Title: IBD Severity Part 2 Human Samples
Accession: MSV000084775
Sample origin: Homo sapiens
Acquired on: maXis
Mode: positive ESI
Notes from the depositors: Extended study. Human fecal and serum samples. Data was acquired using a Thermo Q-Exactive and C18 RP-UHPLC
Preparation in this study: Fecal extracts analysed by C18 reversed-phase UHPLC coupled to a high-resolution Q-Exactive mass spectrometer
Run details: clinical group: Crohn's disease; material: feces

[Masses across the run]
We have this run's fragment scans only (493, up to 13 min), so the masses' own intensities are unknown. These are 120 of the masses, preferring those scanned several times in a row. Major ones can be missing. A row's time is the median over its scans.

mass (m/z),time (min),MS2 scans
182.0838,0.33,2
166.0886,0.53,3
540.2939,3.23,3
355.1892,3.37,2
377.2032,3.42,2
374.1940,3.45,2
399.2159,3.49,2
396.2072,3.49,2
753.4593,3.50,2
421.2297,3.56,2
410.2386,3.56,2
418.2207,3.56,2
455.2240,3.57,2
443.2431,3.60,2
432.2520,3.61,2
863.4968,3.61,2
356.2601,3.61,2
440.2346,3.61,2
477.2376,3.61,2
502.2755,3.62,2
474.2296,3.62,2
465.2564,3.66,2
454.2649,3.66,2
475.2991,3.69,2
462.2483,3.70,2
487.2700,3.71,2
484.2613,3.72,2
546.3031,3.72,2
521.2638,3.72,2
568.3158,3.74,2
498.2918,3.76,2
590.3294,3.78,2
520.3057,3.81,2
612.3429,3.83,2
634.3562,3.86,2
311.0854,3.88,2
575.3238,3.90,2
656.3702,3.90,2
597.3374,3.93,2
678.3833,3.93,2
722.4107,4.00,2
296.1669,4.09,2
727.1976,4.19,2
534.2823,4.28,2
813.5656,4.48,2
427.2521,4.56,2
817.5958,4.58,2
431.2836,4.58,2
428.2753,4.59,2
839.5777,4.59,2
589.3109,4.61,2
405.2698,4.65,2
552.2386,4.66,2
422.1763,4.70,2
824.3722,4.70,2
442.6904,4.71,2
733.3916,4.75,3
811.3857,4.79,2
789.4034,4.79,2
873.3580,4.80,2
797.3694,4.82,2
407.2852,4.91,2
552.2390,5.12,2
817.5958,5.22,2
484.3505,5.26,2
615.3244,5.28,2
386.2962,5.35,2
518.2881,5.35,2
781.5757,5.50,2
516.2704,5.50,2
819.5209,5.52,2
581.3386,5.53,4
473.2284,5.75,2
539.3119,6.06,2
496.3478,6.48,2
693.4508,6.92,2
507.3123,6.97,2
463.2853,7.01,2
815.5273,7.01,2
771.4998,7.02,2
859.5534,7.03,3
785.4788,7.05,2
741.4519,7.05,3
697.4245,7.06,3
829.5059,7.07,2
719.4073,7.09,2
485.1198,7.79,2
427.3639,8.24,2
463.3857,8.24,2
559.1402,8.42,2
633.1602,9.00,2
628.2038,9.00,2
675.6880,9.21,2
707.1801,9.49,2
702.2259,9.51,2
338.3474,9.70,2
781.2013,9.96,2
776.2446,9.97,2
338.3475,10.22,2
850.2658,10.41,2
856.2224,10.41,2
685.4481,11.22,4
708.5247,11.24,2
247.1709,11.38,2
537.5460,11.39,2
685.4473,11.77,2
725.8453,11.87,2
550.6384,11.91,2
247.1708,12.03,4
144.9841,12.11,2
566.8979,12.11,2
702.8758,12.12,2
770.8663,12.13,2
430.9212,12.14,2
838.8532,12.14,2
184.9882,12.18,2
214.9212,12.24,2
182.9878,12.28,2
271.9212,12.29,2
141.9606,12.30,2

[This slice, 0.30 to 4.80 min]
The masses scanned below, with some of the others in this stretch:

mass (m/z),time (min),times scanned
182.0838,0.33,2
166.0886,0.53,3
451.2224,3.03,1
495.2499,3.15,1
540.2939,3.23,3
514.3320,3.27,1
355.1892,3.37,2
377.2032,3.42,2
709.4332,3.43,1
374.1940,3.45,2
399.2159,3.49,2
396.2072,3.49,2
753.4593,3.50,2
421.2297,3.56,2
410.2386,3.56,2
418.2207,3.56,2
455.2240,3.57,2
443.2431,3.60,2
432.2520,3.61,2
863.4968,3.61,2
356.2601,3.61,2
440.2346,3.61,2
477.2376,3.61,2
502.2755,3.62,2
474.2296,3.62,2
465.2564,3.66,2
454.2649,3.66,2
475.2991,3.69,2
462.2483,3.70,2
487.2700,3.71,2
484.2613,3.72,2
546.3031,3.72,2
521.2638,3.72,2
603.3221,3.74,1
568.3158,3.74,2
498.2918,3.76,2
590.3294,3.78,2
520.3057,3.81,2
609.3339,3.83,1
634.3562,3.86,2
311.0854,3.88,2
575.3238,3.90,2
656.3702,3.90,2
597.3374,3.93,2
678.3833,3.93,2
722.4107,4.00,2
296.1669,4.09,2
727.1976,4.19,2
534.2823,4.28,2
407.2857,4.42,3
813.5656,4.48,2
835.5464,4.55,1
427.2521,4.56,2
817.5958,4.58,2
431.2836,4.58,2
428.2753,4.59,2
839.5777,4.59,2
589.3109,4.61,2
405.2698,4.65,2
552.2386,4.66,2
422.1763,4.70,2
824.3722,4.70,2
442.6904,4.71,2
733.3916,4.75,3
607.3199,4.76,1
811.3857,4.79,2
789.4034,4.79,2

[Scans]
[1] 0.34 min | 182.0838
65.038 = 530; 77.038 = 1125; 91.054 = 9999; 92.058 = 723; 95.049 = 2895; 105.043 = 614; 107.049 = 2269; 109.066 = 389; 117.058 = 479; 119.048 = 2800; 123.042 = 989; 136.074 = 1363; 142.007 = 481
Tentatively Tyrosine, NC(Cc1ccc(O)cc1)C(=O)O (C9H11NO3, [M+H]+). A better scan would help confirm this. (p = 0.52).
Assigned peaks: 136.074: C8H10NO+ (loss of CH2O2); 123.042: C7H7O2+ (loss of C2H5NO); 119.048: C8H7O+ (loss of CH5NO2); 107.049: C7H7O+ (loss of C2H5NO2); 95.049: C6H7O+ (loss of C3H5NO2); 91.054: C7H7+ (loss of C2H5NO3); 77.038: C6H5+; 65.038: C5H5+
Structure candidates for C9H11NO3 [M+H]+, most likely first: 52% Tyrosine, NC(Cc1ccc(O)cc1)C(=O)O; 48% other

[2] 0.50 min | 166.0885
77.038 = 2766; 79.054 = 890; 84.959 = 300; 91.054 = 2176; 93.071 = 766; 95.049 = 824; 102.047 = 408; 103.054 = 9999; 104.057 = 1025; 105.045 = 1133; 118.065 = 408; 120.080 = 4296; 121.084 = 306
Tentatively Phenylalanine, NC(Cc1ccccc1)C(=O)O (C9H11NO2, [M+H]+). (p = 0.67).
Assigned peaks: 120.080: C8H10N+ (loss of CH2O2); 118.065: C8H8N+ (loss of CH4O2); 103.054: C8H7+ (loss of CH5NO2); 95.049: C6H7O+ (loss of C3H5NO); 93.071: C7H9+ (loss of C2H3NO2); 91.054: C7H7+ (loss of C2H5NO2); 79.054: C6H7+ (loss of C3H5NO2); 77.038: C6H5+ (loss of C3H7NO2)
Structure candidates for C9H11NO2 [M+H]+, most likely first: 67% Phenylalanine, NC(Cc1ccccc1)C(=O)O; 33% other

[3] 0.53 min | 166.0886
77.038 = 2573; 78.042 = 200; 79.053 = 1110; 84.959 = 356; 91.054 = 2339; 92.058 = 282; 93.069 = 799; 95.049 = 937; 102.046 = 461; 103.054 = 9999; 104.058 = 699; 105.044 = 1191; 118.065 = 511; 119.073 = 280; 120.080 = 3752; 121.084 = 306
Tentatively Phenylalanine, NC(Cc1ccccc1)C(=O)O (C9H11NO2, [M+H]+). (p = 0.67).
Assigned peaks: 120.080: C8H10N+ (loss of CH2O2); 118.065: C8H8N+ (loss of CH4O2); 103.054: C8H7+ (loss of CH5NO2); 95.049: C6H7O+ (loss of C3H5NO); 93.069: C7H9+ (loss of C2H3NO2); 91.054: C7H7+ (loss of C2H5NO2); 79.053: C6H7+ (loss of C3H5NO2); 77.038: C6H5+ (loss of C3H7NO2)
Structure candidates for C9H11NO2 [M+H]+, most likely first: 67% Phenylalanine, NC(Cc1ccccc1)C(=O)O; 33% other

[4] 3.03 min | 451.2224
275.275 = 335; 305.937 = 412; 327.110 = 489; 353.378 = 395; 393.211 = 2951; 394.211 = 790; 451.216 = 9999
C21H31N4O7+; most likely C21H30N4O7 as [M+H]+. No structure assigned. A better scan would help confirm this. (p = 0.83).
Assigned peaks: 451.216: C21H31N4O7+ precursor; 393.211: C19H29N4O5+ (loss of C2H2O2)
Structure candidates for C21H30N4O7 [M+H]+, most likely first: 14% CC(N)C(=O)NC(CC(=O)O)C(=O)NC(Cc1ccccc1)C(=O)NC(C(=O)O)C(C)C (in silico); 86% other

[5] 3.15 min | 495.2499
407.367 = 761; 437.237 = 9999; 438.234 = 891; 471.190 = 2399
Tentative composition C26H36N2NaO6+. This ion alone may not settle the call. (p = 0.59)

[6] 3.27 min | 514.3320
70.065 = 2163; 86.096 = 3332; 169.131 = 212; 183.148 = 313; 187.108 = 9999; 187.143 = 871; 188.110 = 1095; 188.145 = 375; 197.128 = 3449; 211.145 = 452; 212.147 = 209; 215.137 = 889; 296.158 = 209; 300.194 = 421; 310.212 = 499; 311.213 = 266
Tentative composition C24H44N5O7+. (p = 0.67).
Assigned peaks: 215.137: C10H19N2O3+; 197.128: C10H17N2O2+; 187.143: C9H19N2O2+; 187.108: C8H15N2O3+; 86.096: C5H12N+; 70.065: C4H8N+

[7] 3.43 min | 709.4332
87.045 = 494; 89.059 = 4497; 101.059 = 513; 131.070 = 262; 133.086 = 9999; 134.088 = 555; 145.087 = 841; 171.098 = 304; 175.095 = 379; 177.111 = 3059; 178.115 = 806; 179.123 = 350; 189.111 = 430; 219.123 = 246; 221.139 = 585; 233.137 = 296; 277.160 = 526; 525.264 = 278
Tentative composition C31H65O17+. (p = 0.81).
Assigned peaks: 221.139: C10H21O5+; 189.111: C9H17O4+; 177.111: C8H17O4+; 145.087: C7H13O3+; 133.086: C6H13O3+; 101.059: C5H9O2+; 89.059: C4H9O2+; 87.045: C4H7O2+

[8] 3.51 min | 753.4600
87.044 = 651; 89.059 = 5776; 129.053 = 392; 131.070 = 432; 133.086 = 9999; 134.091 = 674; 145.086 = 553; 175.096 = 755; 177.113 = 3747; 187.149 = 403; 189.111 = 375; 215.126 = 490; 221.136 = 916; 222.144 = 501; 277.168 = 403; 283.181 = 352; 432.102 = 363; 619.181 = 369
Tentative composition C33H69O18+. (p = 0.58).
Assigned peaks: 221.136: C10H21O5+; 215.126: C11H19O4+; 177.113: C8H17O4+; 175.096: C8H15O4+; 145.086: C7H13O3+; 133.086: C6H13O3+; 131.070: C6H11O3+; 89.059: C4H9O2+; 87.044: C4H7O2+

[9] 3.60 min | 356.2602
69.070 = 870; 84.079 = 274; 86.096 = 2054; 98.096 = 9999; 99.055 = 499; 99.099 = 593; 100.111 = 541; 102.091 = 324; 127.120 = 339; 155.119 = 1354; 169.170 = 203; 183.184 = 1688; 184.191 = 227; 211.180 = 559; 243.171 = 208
Tentative composition C18H34N3O4+. (p = 0.70).
Assigned peaks: 211.180: C12H23N2O+; 183.184: C11H23N2+; 100.111: C6H14N+; 99.055: C4H7N2O+; 98.096: C6H12N+; 86.096: C5H12N+; 69.070: C5H9+

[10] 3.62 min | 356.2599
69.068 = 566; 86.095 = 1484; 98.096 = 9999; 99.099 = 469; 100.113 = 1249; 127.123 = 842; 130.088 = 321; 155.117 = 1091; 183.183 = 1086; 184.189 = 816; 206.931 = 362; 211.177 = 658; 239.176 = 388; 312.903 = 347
Tentative composition C18H34N3O4+. (p = 0.70).
Assigned peaks: 211.177: C12H23N2O+; 183.183: C11H23N2+; 155.117: C8H15N2O+; 127.123: C7H15N2+; 100.113: C6H14N+; 98.096: C6H12N+; 86.095: C5H12N+; 69.068: C5H9+

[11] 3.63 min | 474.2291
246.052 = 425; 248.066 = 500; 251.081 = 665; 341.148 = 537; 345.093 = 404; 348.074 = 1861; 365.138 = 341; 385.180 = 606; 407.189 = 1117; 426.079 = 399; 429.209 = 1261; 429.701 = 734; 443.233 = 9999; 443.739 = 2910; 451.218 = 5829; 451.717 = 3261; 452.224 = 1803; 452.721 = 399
Tentative composition C24H32N3O7+. A better scan would help confirm this. Much of the strong signal is not assigned to this ion.

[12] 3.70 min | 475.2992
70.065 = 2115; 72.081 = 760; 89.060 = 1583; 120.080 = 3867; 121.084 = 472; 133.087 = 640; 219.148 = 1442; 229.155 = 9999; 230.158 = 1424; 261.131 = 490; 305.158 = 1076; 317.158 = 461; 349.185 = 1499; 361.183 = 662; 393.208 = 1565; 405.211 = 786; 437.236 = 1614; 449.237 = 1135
C25H39N4O5+; most likely C25H38N4O5 as [M+H]+. No structure assigned. A better scan would help confirm this. (p = 0.78).
Assigned peaks: 405.211: C20H29N4O5+ (loss of C5H10); 393.208: C19H29N4O5+ (loss of C6H10); 361.183: C18H25N4O4+; 317.158: C16H21N4O3+; 305.158: C15H21N4O3+; 229.155: C11H21N2O3+; 219.148: C13H19N2O+; 120.080: C8H10N+; 72.081: C4H10N+; 70.065: C4H8N+

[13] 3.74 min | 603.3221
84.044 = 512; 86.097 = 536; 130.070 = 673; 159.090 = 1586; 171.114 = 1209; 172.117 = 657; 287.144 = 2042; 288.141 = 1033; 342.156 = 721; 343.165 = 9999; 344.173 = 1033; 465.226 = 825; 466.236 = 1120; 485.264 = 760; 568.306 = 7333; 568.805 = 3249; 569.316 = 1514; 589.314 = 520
C29H43N6O8+; most likely C29H42N6O8 as [M+H]+. No structure assigned. A better scan would help confirm this. (p = 0.81).
Assigned peaks: 343.165: C19H23N2O4+; 172.117: C6H14N5O+; 171.114: C13H15+; 159.090: C10H11N2+; 86.097: C5H12N+; 84.044: C4H6NO+

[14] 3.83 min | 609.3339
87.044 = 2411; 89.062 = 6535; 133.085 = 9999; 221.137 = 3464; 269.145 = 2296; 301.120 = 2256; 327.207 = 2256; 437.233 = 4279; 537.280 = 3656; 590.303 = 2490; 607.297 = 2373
C33H45N4O7+; most likely C33H44N4O7 as [M+H]+. No structure assigned. A better scan would help confirm this. (p = 0.79).
Assigned peaks: 269.145: C8H21N4O6+; 87.044: C4H7O2+

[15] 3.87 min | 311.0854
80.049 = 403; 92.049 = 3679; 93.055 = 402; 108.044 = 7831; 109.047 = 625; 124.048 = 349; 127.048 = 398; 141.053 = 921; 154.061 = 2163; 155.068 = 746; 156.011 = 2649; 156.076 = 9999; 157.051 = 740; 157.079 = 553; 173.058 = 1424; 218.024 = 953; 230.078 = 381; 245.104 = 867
Tentatively Sulfadimethoxine, COc1cc(NS(=O)(=O)c2ccc(N)cc2)nc(OC)n1 (C12H14N4O4S, [M+H]+). A better scan would help confirm this. (p = 0.64).
Assigned peaks: 245.104: C12H13N4O2+ (loss of H2O2S); 156.076: C6H10N3O2+; 156.011: C6H6NO2S+; 155.068: C8H11O3+; 154.061: C6H8N3O2+; 141.053: C7H9O3+; 108.044: C6H6NO+; 93.055: C3H9O3+; 92.049: C6H6N+; 80.049: C5H6N+
Structure candidates for C12H14N4O4S [M+H]+, most likely first: 64% Sulfadimethoxine, COc1cc(NS(=O)(=O)c2ccc(N)cc2)nc(OC)n1; 6% Sulfadoxine, COc1ncnc(NS(=O)(=O)c2ccc(N)cc2)c1OC; 5% sulphamoprine, COc1cc(OC)nc(NS(=O)(=O)c2ccc(N)cc2)n1; 25% other

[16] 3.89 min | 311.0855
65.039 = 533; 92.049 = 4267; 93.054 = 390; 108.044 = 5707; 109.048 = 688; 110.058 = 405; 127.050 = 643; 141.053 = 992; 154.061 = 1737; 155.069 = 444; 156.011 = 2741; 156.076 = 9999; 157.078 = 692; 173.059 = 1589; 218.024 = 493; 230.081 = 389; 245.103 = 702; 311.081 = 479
Tentatively Sulfadimethoxine, COc1cc(NS(=O)(=O)c2ccc(N)cc2)nc(OC)n1 (C12H14N4O4S, [M+H]+). A better scan would help confirm this. (p = 0.66).
Assigned peaks: 311.081: C12H15N4O4S+ precursor; 245.103: C12H13N4O2+ (loss of H2O2S); 156.076: C6H10N3O2+; 156.011: C6H6NO2S+; 155.069: C8H11O3+; 154.061: C6H8N3O2+; 127.050: C5H7N2O2+; 110.058: C6H8NO+; 108.044: C6H6NO+; 92.049: C6H6N+; 65.039: C5H5+
Structure candidates for C12H14N4O4S [M+H]+, most likely first: 66% Sulfadimethoxine, COc1cc(NS(=O)(=O)c2ccc(N)cc2)nc(OC)n1; 7% Sulfadoxine, COc1ncnc(NS(=O)(=O)c2ccc(N)cc2)c1OC; 5% sulphamoprine, COc1cc(OC)nc(NS(=O)(=O)c2ccc(N)cc2)n1; 22% other

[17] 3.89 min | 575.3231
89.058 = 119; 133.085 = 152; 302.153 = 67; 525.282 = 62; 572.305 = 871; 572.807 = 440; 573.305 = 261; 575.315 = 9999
Tentative composition C28H48KN4O6+. This ion alone may not settle the call.

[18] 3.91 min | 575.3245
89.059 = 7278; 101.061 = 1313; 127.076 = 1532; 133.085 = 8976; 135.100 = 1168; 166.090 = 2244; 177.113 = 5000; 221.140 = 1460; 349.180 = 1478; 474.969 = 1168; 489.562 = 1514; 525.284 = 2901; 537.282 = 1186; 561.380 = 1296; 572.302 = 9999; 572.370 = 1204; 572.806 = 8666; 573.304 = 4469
Tentative composition C28H48KN4O6+. This ion alone may not settle the call. (p = 0.78).
Assigned peaks: 525.284: C27H42KN4O4+; 135.100: C6H15O3+; 127.076: C7H11O2+; 101.061: C5H9O2+

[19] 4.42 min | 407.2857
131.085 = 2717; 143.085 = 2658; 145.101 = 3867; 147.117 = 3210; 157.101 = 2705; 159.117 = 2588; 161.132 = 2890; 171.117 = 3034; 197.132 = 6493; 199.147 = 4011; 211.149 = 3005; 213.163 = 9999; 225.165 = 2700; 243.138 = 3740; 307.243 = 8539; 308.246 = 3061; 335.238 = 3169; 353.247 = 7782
Tentatively 3-alpha-7-beta-12-keto, CC(CCC(=O)O)C1CCC2C3C(O)CC4CC(O)CCC4(C)C3CC(=O)C12C (C24H38O5, [M+H]+). A better scan would help confirm this. (p = 0.66).
Assigned peaks: 353.247: C24H33O2+ (loss of 3 H2O); 335.238: C24H31O+; 213.163: C16H21+; 211.149: C16H19+; 199.147: C15H19+; 197.132: C15H17+; 171.117: C13H15+; 161.132: C12H17+; 159.117: C12H15+; 157.101: C12H13+; 147.117: C11H15+; 145.101: C11H13+; 143.085: C11H11+; 131.085: C10H11+
Structure candidates for C24H38O5 [M+H]+, most likely first: 66% 3-alpha-7-beta-12-keto, CC(CCC(=O)O)C1CCC2C3C(O)CC4CC(O)CCC4(C)C3CC(=O)C12C; 34% other

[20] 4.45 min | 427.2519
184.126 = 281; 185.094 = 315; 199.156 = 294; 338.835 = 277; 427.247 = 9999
Tentative composition C24H36NaO5+. A better scan would help confirm this.

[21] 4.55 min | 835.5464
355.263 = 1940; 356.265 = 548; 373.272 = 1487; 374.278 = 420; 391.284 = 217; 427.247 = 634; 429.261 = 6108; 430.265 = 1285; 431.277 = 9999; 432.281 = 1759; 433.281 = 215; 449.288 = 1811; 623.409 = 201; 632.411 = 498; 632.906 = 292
Tentative composition C48H76NaO10+. (p = 0.85) Likely class: Steroids and steroid derivatives.

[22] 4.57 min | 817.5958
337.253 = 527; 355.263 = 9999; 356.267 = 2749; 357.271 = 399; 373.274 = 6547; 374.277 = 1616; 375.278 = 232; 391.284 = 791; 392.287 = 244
Tentative composition C48H81O10+. A better scan would help confirm this. (p = 0.79).
Assigned peaks: 391.284: C24H39O4+; 373.274: C24H37O3+; 355.263: C24H35O2+

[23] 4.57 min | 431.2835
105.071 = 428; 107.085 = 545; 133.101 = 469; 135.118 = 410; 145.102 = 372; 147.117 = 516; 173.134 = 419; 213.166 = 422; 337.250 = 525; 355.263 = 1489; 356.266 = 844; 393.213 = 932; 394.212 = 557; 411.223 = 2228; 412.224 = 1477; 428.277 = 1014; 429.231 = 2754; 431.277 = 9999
Tentative composition C24H40NaO5+. A better scan would help confirm this.

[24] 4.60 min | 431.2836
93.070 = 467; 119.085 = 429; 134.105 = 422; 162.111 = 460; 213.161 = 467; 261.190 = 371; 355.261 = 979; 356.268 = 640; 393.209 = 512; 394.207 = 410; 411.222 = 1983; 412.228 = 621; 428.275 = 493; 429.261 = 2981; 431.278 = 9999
Tentative composition C24H40NaO5+. A better scan would help confirm this.

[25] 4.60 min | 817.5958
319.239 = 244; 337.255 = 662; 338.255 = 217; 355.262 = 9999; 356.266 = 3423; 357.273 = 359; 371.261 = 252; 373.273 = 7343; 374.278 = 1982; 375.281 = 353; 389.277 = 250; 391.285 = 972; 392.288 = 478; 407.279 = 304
Tentative composition C48H81O10+. A better scan would help confirm this. (p = 0.84).
Assigned peaks: 391.285: C24H39O4+; 373.273: C24H37O3+; 355.262: C24H35O2+; 337.255: C17H37O6+

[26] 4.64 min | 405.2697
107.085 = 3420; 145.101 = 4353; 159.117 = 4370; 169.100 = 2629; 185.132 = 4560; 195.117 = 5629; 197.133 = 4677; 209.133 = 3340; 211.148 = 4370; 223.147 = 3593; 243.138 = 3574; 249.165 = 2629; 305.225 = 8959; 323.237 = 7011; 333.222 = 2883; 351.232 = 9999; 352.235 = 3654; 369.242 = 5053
Tentative composition C24H37O5+. A better scan would help confirm this. (p = 0.79).
Assigned peaks: 369.242: C24H33O3+ (loss of 2 H2O); 351.232: C24H31O2+ (loss of 3 H2O); 333.222: C24H29O+; 323.237: C23H31O+; 305.225: C23H29+; 249.165: C12H25O5+; 243.138: C16H19O2+; 211.148: C16H19+; 209.133: C16H17+; 197.133: C15H17+; 195.117: C15H15+; 185.132: C14H17+; 169.100: C13H13+; 159.117: C12H15+; 145.101: C11H13+; 107.085: C8H11+
Structure candidates for C24H36O5 [M+H]+, most likely first: 26% 7beta-hydroxy-3,12-dioxo-5beta-cholan-24-oate, CC(CCC(=O)O)C1CCC2C3C(O)CC4CC(=O)CCC4(C)C3CC(=O)C12C; 9% 3alpha,12alpha-Dihydroxy-6-oxo-5beta-chol-7-en-24-oic Acid, CC(CCC(=O)O)C1CCC2C3=CC(=O)C4CC(O)CCC4(C)C3CC(O)C21C; 65% other

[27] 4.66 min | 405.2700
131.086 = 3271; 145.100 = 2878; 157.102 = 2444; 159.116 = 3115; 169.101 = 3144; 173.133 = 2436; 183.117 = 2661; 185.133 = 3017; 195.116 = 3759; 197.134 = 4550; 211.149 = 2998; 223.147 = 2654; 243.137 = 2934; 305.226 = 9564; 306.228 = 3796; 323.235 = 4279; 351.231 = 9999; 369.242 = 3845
C24H37O5+; most likely C24H36O5 as [M+H]+. No structure assigned. (p = 0.78). Likely class: Steroids and steroid derivatives. A better scan would help confirm this.
Assigned peaks: 369.242: C24H33O3+ (loss of 2 H2O); 351.231: C24H31O2+ (loss of 3 H2O); 323.235: C23H31O+; 305.226: C23H29+; 243.137: C16H19O2+; 211.149: C16H19+; 195.116: C15H15+; 185.133: C14H17+; 183.117: C14H15+; 173.133: C13H17+; 169.101: C13H13+; 159.116: C12H15+; 145.100: C11H13+; 131.086: C10H11+

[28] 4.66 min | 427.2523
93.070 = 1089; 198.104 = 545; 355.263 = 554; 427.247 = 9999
Tentatively 3a-7,12-diketo-cholanic-acid, CC(CCC(=O)O)C1CCC2C3C(=O)CC4CC(O)CCC4(C)C3CC(=O)C12C or a related isomer (C24H36O5, [M+Na]+). This ion alone may not settle the call. (p = 0.69).
Assigned peaks: 427.247: C24H36NaO5+ precursor; 93.070: C7H9+

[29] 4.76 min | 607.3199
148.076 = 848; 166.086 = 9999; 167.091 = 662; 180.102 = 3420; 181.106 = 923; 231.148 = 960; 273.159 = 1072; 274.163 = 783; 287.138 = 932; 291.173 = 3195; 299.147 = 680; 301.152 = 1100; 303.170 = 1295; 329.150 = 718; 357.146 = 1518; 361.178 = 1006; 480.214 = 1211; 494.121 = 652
Tentative composition C33H43N4O7+. (p = 0.54).
Assigned peaks: 291.173: C21H23O+; 287.138: C16H19N2O3+; 274.163: C13H24NO5+; 273.159: C16H21N2O2+; 231.148: C14H19N2O+; 180.102: C10H14NO2+; 166.086: C9H12NO2+; 148.076: C9H10NO+

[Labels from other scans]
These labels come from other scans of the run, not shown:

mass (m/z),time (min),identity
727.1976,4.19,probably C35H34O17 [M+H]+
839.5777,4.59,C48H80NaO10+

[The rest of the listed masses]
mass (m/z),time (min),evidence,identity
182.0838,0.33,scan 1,"tentatively Tyrosine, C9H11NO3 [M+H]+"
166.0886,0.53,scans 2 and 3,"tentatively Phenylalanine, C9H11NO2 [M+H]+"
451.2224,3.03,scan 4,probably C21H30N4O7 [M+H]+
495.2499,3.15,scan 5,tentatively C26H36N2NaO6+
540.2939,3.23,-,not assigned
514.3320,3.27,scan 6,tentatively C24H44N5O7+
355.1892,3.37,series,"probably an ethoxylated polymer, one of a series with steps of C2H4O"
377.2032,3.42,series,"probably an ethoxylated polymer, one of a series with steps of C2H4O"
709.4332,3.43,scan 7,tentatively C31H65O17+
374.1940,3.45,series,"probably an ethoxylated polymer, one of a series with steps of C2H4O"
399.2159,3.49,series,"probably an ethoxylated polymer, one of a series with steps of C2H4O"
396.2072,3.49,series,"probably an ethoxylated polymer, one of a series with steps of C2H4O"
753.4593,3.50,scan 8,tentatively C33H69O18+
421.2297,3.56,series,"probably an ethoxylated polymer, one of a series with steps of C2H4O"
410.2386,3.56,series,"probably an ethoxylated polymer, one of a series with steps of C2H4O"
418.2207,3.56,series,"probably an ethoxylated polymer, one of a series with steps of C2H4O"
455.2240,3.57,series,"probably an ethoxylated polymer, one of a series with steps of C2H4O"
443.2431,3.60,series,"probably an ethoxylated polymer, one of a series with steps of C2H4O"
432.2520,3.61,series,"probably an ethoxylated polymer, one of a series with steps of C2H4O"
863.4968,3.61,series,"probably an ethoxylated polymer, one of a series with steps of C2H4O"
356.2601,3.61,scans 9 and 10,tentatively C18H34N3O4+
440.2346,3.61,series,"probably an ethoxylated polymer, one of a series with steps of C2H4O"
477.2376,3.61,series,"probably an ethoxylated polymer, one of a series with steps of C2H4O"
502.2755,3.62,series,"probably an ethoxylated polymer, one of a series with steps of C2H4O"
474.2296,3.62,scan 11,tentatively C24H32N3O7+ (the spectrum may be mixed)
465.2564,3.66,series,"probably an ethoxylated polymer, one of a series with steps of C2H4O"
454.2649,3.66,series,"probably an ethoxylated polymer, one of a series with steps of C2H4O"
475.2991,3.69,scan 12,probably C25H38N4O5 [M+H]+
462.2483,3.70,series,"probably an ethoxylated polymer, one of a series with steps of C2H4O"
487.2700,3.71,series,"probably an ethoxylated polymer, one of a series with steps of C2H4O"
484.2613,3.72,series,"probably an ethoxylated polymer, one of a series with steps of C2H4O"
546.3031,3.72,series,"probably an ethoxylated polymer, one of a series with steps of C2H4O"
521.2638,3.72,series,"probably an ethoxylated polymer, one of a series with steps of C2H4O"
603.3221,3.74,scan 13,probably C29H42N6O8 [M+H]+
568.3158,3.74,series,"probably an ethoxylated polymer, one of a series with steps of C2H4O"
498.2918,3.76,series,"probably an ethoxylated polymer, one of a series with steps of C2H4O"
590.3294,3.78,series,"probably an ethoxylated polymer, one of a series with steps of C2H4O"
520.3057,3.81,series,"probably an ethoxylated polymer, one of a series with steps of C2H4O"
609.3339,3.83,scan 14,probably C33H44N4O7 [M+H]+
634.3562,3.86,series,"probably an ethoxylated polymer, one of a series with steps of C2H4O"
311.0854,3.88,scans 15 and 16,"tentatively Sulfadimethoxine, C12H14N4O4S [M+H]+, often an added standard"
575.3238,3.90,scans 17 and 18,tentatively C28H48KN4O6+
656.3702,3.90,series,"probably an ethoxylated polymer, one of a series with steps of C2H4O"
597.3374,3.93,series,"probably an ethoxylated polymer, one of a series with steps of C2H4O"
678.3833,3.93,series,"probably an ethoxylated polymer, one of a series with steps of C2H4O"
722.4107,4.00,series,"probably an ethoxylated polymer, one of a series with steps of C2H4O"
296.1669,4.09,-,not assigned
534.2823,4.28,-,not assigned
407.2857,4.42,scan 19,"tentatively 3-alpha-7-beta-12-keto, C24H38O5 [M+H]+"
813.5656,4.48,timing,probably [2M+H]+ of the molecule that gives 407.2857 (tentatively 3-alpha-7-beta-12-keto)
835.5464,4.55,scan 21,tentatively C48H76NaO10+
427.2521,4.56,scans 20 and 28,"tentatively 3a-7,12-diketo-cholanic-acid or an isomer, C24H36O5 [M+Na]+"
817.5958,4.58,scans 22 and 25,tentatively C48H81O10+
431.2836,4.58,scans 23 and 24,tentatively C24H40NaO5+
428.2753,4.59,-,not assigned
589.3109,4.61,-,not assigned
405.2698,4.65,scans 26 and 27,probably C24H36O5 [M+H]+
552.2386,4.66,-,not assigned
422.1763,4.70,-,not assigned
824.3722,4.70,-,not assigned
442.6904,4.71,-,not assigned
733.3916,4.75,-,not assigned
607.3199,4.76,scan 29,tentatively C33H43N4O7+
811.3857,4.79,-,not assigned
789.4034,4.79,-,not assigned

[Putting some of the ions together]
- At 4.42 min, 2 masses probably come from one molecule, tentatively 3-alpha-7-beta-12-keto (C24H38O5): 407.2857 [M+H]+ and 813.5656 [2M+H]+.